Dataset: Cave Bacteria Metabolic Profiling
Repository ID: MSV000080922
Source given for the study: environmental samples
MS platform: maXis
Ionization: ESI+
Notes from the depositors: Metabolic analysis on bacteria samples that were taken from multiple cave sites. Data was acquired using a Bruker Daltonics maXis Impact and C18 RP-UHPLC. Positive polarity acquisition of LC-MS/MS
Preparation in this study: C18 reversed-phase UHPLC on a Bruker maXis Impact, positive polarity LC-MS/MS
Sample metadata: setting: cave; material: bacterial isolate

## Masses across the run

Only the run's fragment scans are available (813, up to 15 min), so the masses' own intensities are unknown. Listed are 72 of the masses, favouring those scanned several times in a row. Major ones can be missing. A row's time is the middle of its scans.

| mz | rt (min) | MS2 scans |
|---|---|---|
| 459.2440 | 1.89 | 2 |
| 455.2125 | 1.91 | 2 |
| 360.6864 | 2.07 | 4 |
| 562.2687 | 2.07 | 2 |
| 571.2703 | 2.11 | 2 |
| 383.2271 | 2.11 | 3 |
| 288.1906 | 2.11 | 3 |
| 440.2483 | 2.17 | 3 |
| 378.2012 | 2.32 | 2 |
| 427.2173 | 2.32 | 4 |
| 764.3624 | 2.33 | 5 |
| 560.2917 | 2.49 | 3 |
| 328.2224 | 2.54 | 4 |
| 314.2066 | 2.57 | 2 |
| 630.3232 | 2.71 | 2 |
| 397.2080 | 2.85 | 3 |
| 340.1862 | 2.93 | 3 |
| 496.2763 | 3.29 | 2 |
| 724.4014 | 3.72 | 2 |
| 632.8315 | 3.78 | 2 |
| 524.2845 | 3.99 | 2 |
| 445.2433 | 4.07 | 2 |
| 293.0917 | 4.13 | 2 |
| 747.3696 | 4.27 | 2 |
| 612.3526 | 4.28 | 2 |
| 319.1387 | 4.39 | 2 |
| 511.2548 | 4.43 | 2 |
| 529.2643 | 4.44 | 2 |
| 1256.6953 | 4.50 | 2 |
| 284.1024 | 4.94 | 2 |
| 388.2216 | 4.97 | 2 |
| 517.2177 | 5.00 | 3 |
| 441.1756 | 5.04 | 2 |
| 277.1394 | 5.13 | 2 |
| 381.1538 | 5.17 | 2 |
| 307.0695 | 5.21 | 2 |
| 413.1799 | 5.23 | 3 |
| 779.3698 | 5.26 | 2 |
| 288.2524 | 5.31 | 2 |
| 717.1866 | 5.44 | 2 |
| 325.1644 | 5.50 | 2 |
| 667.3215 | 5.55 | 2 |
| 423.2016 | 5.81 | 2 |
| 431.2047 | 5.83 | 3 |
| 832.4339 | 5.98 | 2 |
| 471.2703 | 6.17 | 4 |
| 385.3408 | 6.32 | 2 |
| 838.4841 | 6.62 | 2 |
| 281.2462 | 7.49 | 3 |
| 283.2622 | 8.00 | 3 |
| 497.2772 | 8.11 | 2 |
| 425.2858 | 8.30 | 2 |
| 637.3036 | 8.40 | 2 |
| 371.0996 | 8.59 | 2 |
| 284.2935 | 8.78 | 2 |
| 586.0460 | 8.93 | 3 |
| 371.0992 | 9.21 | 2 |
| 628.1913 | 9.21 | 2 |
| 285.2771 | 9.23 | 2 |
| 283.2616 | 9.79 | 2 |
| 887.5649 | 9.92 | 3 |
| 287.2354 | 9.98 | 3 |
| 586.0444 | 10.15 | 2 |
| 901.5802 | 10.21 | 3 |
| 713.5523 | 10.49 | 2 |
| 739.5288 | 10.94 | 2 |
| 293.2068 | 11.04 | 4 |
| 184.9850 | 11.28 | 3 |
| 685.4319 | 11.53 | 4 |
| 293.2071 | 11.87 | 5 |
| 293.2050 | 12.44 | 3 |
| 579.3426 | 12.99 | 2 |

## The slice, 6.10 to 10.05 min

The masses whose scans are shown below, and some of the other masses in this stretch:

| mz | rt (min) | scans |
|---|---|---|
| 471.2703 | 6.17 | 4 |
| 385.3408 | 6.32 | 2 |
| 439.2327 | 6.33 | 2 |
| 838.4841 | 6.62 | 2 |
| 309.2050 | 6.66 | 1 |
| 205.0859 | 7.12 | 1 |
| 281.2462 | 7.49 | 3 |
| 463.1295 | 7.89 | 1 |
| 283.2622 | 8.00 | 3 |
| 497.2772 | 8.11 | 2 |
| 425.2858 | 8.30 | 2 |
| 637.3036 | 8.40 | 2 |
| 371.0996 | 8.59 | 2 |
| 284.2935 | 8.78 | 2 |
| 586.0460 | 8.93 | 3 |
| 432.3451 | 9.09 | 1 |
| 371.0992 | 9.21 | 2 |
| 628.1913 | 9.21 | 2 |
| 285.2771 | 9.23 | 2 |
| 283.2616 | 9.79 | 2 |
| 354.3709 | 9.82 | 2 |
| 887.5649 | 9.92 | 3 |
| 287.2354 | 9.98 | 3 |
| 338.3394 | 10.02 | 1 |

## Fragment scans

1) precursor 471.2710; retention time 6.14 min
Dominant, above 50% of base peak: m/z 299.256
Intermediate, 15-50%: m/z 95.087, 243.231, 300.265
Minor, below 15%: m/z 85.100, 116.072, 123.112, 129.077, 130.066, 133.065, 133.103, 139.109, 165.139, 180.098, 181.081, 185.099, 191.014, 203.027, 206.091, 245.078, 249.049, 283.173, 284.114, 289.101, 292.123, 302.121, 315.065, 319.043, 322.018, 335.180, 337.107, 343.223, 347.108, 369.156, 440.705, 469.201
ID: Best ion formula, uncertain: C21H44O9P+. A better scan would help confirm this. Some main peaks are unassigned, so the spectrum may be mixed.

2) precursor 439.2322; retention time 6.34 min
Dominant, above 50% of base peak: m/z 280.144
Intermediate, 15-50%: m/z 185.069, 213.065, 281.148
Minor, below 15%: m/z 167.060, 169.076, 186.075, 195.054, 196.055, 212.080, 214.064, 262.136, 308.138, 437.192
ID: C24H31N4O4+; most likely C24H30N4O4 as [M+H]+. No structure assigned. Likely class: Carboxylic acids and derivatives.
Peak formulas, by exact mass:
  167.060 C11H7N2+
  169.076 C11H9N2+
  185.069 C11H9N2O+
  195.054 C12H7N2O+
  212.080 C12H10N3O+
  213.065 C12H9N2O2+
  262.136 C17H16N3+
  280.144 C17H18N3O+
  308.138 C18H18N3O2+

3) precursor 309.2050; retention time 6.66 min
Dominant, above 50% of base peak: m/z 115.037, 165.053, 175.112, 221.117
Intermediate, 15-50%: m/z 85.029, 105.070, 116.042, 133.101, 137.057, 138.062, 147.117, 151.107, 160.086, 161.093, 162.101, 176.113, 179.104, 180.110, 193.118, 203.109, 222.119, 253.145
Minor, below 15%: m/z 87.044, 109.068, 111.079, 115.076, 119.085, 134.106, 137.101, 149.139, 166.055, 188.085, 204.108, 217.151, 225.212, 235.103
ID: Ion formula C18H29O4+; adduct and structure open.
Peak formulas, by exact mass:
  85.029 C4H5O2+
  87.044 C4H7O2+
  105.070 C8H9+
  111.079 C7H11O+
  115.037 C5H7O3+
  115.076 C6H11O2+
  119.085 C9H11+
  133.101 C10H13+
  147.117 C11H15+
  165.053 C9H9O3+
  175.112 C12H15O+
  221.117 C13H17O3+ loss of C5H12O
  253.145 C14H21O4+ loss of C4H8
Structure candidates for C18H28O4 [M+H]+, most likely first:
  CCC(C)(C)C(=O)OC12CC3(C)CC(CC(C)(C3)C1)OC2=O 14%
  CCC(C)(C)C(=O)OC12CC3CC(C)(CC(C)(C1)OC3=O)C2 8%
  CCC(C)(C)C(=O)OC12CC3CC(C)(C1)CC(C)(C2)C(=O)O3 5%
  something else 73%

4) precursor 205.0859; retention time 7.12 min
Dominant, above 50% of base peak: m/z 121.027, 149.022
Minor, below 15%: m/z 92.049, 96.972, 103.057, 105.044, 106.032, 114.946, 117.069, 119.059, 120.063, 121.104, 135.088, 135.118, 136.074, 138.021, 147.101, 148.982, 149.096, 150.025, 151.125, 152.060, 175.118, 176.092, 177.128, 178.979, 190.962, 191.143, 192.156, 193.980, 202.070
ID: Ion formula C12H13O3+; adduct and structure open.
Peak formulas, by exact mass:
  117.069 C9H9+ loss of C3H4O3
  121.027 C7H5O2+ loss of C5H8O
  149.022 C8H5O3+ loss of C4H8
  149.096 C10H13O+ loss of C2O2

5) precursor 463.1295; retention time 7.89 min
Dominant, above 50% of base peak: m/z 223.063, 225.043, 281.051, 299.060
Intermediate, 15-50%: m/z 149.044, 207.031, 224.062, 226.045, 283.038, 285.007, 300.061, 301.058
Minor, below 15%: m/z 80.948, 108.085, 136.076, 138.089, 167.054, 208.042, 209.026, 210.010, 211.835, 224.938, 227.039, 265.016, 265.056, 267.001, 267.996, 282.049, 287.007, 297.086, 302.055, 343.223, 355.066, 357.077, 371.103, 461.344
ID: Formula: undetermined. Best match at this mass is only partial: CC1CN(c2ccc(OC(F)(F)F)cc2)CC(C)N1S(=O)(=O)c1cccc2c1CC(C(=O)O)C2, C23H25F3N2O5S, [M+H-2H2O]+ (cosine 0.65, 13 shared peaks).

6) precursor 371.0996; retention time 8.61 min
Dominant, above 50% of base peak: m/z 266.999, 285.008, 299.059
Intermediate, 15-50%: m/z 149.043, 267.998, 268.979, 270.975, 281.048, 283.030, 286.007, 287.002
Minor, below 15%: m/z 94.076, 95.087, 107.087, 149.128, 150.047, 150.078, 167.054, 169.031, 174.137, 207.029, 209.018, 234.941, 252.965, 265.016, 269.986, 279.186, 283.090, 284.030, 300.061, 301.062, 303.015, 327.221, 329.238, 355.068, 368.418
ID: Low-mass fragments fit 107.087 C8H11+, 95.087 C7H11+. Formula: undetermined. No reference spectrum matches.

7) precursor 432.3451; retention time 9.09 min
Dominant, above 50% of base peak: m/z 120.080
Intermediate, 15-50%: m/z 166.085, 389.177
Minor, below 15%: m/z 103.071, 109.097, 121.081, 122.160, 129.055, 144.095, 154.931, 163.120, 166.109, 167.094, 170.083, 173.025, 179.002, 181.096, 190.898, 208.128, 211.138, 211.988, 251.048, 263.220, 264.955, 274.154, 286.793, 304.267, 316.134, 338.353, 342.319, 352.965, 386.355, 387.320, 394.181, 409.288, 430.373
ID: Ion formula C27H46NO3+; adduct and structure open.
Peak formulas, by exact mass:
  120.080 C8H10N+
  129.055 C6H9O3+
  166.085 C9H12NO2+
  170.083 C8H12NO3+
  304.267 C20H34NO+
  342.319 C24H40N+ loss of C3H6O3

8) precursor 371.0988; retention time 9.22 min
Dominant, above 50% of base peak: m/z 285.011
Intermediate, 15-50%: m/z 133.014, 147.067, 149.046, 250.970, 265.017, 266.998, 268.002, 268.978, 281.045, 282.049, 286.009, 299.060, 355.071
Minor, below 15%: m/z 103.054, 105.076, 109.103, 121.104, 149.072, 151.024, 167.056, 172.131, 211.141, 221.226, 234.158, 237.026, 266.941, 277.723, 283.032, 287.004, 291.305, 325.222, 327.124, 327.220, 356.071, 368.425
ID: Reads as siloxane background ion. A better scan would help confirm this.

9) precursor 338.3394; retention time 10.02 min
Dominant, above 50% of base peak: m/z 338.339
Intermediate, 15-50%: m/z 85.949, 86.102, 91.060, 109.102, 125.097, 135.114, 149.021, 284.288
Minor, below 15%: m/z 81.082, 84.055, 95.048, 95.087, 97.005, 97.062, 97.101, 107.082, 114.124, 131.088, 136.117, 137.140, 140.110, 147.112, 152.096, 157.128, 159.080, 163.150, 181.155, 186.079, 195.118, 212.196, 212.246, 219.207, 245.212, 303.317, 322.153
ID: Low-mass fragments fit 109.102 C8H13+, 97.101 C7H13+, 95.087 C7H11+. Formula: undetermined. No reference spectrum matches.

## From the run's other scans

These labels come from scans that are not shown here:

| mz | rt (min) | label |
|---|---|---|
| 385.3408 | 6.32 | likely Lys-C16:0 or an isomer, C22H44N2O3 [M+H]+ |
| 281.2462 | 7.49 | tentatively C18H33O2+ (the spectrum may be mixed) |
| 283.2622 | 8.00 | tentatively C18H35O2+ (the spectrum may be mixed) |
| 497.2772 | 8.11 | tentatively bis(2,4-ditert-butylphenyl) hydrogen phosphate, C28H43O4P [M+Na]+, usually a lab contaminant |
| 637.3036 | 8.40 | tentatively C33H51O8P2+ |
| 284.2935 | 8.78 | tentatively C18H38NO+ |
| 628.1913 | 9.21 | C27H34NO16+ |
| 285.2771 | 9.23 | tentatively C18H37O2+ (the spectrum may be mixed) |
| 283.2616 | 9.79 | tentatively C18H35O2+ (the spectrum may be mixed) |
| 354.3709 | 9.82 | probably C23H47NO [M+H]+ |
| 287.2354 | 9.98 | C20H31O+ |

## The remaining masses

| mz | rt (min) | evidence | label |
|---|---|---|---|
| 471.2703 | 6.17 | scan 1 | tentatively C21H44O9P+ (the spectrum may be mixed) |
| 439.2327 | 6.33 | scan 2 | probably C24H30N4O4 [M+H]+ |
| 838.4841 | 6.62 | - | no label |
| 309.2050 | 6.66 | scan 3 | C18H29O4+ |
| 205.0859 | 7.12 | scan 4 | C12H13O3+ |
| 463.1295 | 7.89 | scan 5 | no label |
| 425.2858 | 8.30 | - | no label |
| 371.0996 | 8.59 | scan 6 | no label |
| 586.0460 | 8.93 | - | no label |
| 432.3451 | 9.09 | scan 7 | C27H46NO3+ |
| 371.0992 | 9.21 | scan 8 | probably a siloxane background ion |
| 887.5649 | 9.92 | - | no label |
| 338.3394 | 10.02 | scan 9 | no label |